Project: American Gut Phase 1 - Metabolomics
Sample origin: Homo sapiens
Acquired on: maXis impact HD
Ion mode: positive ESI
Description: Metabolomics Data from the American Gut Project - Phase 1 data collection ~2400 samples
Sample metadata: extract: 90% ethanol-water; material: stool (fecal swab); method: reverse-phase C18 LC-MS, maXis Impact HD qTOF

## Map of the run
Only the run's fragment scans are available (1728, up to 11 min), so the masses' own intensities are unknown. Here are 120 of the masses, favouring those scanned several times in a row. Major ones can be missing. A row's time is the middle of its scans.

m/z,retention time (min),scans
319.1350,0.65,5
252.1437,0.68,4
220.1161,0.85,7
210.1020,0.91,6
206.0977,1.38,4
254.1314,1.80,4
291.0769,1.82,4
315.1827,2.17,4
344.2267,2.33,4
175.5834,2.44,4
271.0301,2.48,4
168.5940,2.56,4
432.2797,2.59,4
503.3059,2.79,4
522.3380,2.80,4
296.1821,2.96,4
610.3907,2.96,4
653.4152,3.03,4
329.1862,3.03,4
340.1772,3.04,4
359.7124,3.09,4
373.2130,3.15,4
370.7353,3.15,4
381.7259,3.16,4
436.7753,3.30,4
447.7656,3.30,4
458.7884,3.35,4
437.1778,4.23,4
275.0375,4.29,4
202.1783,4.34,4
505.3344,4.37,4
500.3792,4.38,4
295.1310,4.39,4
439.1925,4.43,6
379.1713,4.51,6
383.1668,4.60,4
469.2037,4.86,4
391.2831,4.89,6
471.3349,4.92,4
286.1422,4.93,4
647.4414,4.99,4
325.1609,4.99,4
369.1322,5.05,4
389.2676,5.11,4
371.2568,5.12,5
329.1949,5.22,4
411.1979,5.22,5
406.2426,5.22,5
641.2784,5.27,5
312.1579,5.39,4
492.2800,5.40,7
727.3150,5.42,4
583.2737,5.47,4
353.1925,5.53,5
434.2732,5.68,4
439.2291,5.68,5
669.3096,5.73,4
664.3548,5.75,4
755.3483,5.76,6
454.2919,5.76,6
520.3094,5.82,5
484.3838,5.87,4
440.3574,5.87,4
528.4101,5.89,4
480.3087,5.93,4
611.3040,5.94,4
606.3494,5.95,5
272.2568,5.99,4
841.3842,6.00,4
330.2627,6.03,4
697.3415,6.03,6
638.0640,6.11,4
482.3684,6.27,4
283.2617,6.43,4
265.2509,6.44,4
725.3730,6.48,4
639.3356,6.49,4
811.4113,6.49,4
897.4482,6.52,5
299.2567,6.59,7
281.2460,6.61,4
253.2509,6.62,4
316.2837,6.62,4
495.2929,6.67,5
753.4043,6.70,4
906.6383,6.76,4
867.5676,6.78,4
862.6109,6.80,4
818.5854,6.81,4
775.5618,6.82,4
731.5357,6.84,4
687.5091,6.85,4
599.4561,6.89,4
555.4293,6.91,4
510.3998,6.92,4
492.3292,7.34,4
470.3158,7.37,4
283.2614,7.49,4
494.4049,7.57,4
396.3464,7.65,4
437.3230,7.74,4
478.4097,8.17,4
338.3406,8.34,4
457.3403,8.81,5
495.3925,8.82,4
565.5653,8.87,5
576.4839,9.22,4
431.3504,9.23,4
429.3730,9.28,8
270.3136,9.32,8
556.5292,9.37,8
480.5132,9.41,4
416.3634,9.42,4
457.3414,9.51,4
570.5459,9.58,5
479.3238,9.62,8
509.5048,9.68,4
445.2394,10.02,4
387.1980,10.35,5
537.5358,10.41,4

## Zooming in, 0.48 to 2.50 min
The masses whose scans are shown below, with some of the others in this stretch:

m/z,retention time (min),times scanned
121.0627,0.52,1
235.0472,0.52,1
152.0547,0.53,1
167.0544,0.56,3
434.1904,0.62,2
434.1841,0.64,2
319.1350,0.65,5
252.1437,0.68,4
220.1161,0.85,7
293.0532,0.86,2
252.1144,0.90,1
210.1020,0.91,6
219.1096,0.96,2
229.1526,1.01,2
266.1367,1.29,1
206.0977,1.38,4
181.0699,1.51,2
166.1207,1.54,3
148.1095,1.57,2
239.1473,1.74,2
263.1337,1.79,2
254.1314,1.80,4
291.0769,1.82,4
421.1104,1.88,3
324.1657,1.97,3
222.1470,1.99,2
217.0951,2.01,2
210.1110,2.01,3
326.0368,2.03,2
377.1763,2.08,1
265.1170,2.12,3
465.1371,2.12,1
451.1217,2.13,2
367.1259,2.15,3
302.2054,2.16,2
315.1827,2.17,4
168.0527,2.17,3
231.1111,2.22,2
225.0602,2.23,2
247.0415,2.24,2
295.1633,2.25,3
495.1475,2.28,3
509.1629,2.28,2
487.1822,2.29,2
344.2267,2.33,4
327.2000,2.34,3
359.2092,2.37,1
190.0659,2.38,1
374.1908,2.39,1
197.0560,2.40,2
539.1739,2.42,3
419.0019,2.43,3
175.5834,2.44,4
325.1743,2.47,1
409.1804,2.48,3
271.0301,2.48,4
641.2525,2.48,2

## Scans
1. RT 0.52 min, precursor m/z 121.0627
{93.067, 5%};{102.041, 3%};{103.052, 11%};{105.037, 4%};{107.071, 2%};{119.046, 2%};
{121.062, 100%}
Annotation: Tentative composition C6H10NaO+.
Possible structures for C6H10O [M+Na]+ (probability): 1-HEXEN-3-ONE, C=CC(=O)CCC 26%; 4-Penten-2-one, 4-methyl-, C=C(C)CC(C)=O 4%; none of these 70%

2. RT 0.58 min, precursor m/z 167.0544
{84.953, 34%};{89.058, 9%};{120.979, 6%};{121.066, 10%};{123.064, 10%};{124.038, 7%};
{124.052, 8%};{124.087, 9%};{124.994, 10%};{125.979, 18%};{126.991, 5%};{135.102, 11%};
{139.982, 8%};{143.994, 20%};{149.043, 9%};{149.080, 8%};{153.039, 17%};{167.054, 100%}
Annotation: Precursor loses H2O to 149.043, CO2 to 123.064.

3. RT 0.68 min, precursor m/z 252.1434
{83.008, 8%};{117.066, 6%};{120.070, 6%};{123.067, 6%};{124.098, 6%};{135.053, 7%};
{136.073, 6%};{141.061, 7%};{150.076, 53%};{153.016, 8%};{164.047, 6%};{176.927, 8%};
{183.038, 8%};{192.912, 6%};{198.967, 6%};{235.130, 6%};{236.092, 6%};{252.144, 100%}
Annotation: Ranked ion formulas (unconfirmed): C10H22NO6+ 0.19.

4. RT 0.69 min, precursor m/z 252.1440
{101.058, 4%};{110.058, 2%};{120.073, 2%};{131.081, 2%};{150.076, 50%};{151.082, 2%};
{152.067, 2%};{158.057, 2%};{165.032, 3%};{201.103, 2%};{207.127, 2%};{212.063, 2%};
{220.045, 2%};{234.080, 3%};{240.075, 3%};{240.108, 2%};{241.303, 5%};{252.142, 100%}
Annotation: Ranked ion formulas (unconfirmed): C10H22NO6+ 0.14.

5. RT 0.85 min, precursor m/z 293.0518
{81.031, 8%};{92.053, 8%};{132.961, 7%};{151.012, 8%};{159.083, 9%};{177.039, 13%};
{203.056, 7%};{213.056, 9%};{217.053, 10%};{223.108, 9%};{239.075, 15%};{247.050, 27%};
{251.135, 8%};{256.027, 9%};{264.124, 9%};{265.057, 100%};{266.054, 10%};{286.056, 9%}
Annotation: Precursor loses CO to 265.057.

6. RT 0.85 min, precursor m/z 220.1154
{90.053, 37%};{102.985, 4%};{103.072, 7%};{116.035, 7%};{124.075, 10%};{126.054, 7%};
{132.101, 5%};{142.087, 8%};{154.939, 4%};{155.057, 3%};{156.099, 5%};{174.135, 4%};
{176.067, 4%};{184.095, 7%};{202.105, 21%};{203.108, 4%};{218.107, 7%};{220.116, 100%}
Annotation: Precursor loses H2O to 202.105, 2 H2O to 184.095, CH2O2 + H2O to 156.099.

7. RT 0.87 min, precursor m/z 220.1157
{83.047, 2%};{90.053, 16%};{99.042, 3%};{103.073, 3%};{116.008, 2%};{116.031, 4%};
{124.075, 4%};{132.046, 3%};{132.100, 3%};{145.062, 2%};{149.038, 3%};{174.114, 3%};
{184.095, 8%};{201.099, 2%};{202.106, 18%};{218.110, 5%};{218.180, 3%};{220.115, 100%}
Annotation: Precursor loses 2 H2O to 184.095.

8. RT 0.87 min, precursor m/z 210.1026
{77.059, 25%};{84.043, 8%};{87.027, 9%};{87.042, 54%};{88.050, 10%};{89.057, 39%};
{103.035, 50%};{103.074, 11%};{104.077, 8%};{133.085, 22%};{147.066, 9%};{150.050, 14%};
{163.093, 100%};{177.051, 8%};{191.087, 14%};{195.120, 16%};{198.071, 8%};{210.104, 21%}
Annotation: Unassigned.

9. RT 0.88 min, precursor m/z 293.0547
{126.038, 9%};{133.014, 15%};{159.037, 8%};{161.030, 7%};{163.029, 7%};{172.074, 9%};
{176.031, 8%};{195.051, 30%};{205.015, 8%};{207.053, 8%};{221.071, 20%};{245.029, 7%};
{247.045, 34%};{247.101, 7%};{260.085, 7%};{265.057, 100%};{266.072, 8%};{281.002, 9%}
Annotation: Tentative composition C16H9N2O4+. A better scan would help confirm this.

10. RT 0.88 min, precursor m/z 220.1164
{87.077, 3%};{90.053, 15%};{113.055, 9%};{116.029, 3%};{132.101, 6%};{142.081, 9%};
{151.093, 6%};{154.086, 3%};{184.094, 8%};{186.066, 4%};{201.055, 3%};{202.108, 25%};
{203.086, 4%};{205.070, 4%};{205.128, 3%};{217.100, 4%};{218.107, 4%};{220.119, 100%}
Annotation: Tentative composition C9H18NO5+. A better scan would help confirm this.

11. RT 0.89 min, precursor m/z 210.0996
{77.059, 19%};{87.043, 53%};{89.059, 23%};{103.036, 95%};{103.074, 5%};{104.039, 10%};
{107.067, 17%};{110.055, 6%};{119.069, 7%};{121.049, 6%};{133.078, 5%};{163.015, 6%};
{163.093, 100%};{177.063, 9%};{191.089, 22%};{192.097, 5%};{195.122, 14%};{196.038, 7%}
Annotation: Small ions: 89.059 C4H9O2+, 77.059 C3H9O2+. Often a marker: 89.059 (polyethylene glycol unit); isomers are possible.

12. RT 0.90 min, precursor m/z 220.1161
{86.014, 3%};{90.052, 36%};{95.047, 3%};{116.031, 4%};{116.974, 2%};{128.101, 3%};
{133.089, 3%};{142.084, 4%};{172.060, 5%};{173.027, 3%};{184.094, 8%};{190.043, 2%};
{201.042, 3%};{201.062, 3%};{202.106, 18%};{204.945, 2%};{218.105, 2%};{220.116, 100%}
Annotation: Precursor loses H2O to 202.106, 2 H2O to 184.094.

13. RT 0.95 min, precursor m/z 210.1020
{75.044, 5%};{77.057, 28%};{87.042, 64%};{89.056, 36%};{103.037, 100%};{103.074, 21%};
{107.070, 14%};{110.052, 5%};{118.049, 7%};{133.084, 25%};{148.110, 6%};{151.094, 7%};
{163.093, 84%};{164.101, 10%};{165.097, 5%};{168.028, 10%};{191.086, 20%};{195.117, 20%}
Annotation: Unknown.

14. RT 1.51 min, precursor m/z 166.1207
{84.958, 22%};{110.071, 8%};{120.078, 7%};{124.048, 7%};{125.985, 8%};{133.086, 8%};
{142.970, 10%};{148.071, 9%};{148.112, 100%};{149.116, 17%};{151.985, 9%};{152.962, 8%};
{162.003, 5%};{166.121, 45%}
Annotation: Small ions: 148.112 C10H14N+.

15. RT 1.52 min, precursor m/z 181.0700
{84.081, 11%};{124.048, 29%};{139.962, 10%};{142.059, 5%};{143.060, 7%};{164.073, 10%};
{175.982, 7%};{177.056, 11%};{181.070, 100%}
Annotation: No confident match or formula.

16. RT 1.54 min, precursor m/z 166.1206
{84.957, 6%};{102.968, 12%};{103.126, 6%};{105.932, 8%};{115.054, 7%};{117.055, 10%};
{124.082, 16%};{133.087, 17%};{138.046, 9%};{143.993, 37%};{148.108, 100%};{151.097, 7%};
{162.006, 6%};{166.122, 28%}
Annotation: Not annotated.

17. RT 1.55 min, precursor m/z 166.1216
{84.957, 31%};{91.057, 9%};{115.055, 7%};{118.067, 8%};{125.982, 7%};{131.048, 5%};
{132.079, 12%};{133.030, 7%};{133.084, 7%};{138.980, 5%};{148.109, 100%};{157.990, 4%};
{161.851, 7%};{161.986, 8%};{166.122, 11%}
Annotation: Tentative composition C10H16NO+. A better scan would help confirm this.

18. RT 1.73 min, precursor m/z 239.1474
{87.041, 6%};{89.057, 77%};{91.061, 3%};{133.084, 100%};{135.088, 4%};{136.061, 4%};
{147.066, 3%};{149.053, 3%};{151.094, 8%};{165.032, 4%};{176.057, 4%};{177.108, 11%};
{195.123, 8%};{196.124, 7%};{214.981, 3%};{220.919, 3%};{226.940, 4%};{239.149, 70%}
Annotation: Ion formula C10H23O6+; adduct and structure open. A better scan would help confirm this. Some main peaks are unassigned, so the spectrum may be mixed.

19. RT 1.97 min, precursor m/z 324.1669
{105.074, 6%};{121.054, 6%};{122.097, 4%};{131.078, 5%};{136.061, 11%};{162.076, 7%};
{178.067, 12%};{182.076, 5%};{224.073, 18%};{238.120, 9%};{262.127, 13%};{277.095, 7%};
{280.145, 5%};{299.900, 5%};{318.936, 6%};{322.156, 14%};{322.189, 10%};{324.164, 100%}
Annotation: Small ions: 122.097 C8H12N+.

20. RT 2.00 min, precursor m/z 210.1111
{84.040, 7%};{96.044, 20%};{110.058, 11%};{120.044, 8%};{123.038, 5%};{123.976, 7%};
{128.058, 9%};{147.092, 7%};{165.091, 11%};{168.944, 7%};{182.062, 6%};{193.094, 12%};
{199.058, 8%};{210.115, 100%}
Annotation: Small ions: 147.092 C9H11N2+, 96.044 C5H6NO+.

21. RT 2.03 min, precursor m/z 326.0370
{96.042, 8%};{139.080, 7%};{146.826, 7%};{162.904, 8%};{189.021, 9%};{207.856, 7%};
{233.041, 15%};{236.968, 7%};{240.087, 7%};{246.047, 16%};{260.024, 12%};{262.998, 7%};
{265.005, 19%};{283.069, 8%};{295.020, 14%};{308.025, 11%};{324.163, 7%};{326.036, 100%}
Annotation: Tentative composition C11H12N5O3S2+.

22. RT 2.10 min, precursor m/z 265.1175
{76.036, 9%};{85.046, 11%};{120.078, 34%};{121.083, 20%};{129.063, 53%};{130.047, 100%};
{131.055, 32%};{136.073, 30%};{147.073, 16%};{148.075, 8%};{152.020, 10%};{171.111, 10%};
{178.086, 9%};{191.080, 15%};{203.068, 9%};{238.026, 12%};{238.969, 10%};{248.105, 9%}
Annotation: Ion formula C13H17N2O4+; adduct and structure open. Some main peaks are unassigned, so the spectrum may be mixed.

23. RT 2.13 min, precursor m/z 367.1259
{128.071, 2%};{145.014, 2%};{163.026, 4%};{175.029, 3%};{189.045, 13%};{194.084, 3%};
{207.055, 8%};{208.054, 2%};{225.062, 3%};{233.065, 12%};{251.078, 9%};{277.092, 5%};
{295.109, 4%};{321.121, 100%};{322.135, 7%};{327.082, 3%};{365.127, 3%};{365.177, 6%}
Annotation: Likely formula C18H17F3N2O3 ([M+H]+, ion C18H18F3N2O3+). A better scan would help confirm this.
Possible structures for C18H17F3N2O3 [M+H]+ (probability): Ridogrel, O=C(O)CCCCON=C(c1cccnc1)c1cccc(C(F)(F)F)c1 25%; none of these 75%
Assigned peaks: 321.121 C17H16F3N2O+ (CH2O2 lost); 251.078 C13H10F3N2+; 207.055 C10H8FN2O2+

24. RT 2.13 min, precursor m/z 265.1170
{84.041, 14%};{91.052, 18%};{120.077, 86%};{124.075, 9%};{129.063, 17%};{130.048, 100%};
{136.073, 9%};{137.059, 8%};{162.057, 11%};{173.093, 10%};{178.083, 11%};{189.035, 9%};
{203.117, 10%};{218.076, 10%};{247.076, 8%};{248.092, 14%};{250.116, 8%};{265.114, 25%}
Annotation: Tentative composition C13H17N2O4+.

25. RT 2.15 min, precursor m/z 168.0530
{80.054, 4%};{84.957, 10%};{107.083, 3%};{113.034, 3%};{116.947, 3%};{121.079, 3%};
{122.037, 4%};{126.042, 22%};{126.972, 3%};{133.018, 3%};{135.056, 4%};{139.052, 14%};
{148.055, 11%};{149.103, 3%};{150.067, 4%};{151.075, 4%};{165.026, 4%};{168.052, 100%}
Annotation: Precursor loses C2H2O to 126.042. Small ions: 113.034 C4H5N2O2+.

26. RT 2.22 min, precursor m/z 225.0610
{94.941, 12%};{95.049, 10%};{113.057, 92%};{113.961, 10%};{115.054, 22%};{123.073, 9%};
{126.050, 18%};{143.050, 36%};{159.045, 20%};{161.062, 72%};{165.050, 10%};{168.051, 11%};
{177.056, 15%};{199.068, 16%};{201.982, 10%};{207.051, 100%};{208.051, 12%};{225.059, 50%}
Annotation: Tentative composition C8H17O3S2+. A better scan would help confirm this.

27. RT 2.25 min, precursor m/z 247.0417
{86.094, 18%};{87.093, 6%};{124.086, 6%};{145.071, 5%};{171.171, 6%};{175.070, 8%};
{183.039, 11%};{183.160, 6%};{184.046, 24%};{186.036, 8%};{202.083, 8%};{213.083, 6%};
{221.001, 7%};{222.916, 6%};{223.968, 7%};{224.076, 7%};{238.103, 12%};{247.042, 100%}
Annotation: Tentative composition C8H16NaO3S2+. This ion alone may not settle the call.

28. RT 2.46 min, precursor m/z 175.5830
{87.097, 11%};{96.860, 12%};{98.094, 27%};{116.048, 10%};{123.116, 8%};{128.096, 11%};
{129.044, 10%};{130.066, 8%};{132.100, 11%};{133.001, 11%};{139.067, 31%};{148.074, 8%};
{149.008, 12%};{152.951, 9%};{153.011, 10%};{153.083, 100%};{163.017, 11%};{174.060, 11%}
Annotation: Unknown.

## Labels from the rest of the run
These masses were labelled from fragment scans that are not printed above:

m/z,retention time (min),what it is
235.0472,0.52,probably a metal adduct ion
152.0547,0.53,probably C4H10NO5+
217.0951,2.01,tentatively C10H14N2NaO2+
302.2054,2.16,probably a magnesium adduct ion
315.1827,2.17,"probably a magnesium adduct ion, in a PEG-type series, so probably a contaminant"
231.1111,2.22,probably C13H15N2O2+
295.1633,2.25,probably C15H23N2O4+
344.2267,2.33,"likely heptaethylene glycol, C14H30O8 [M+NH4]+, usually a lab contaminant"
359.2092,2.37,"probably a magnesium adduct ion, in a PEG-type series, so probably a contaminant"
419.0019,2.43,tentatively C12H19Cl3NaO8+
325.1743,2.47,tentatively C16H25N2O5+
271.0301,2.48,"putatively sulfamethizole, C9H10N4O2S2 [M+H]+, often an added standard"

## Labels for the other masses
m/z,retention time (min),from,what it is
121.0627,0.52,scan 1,tentatively C6H10NaO+
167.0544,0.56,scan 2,unknown
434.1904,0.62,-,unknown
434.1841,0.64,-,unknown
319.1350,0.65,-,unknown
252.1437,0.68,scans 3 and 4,unknown
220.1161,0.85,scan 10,tentatively C9H18NO5+
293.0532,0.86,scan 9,tentatively C16H9N2O4+
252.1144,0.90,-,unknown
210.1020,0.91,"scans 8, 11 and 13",unknown
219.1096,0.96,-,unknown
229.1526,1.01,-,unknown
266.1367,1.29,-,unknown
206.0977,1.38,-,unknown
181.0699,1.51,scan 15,unknown
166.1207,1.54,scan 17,tentatively C10H16NO+
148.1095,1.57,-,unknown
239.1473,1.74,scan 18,probably C10H23O6+ (the spectrum may be mixed)
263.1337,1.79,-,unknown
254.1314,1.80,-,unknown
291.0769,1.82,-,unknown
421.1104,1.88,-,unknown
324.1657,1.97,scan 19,unknown
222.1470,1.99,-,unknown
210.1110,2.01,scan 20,unknown
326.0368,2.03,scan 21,tentatively C11H12N5O3S2+
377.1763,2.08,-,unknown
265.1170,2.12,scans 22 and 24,probably C13H17N2O4+ (the spectrum may be mixed)
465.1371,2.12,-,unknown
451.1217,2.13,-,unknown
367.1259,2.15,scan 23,probably C18H17F3N2O3 [M+H]+
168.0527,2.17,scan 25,unknown
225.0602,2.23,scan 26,tentatively C8H17O3S2+
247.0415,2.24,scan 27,tentatively C8H16NaO3S2+
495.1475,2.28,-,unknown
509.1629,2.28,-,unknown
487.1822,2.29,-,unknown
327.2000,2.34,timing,"probably [M+H]+ of the molecule that gives 344.2267 (likely heptaethylene glycol), usually a lab contaminant"
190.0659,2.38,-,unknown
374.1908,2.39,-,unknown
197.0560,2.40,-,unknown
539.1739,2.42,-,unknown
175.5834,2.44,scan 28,unknown
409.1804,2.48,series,"probably a PEG-type polymer or detergent, one of a series with steps of C2H4O"
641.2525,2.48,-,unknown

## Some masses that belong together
- At 2.33 min, 2 masses probably come from one molecule, likely heptaethylene glycol (C14H30O8), usually a lab contaminant: 344.2267 [M+NH4]+ and 327.2000 [M+H]+.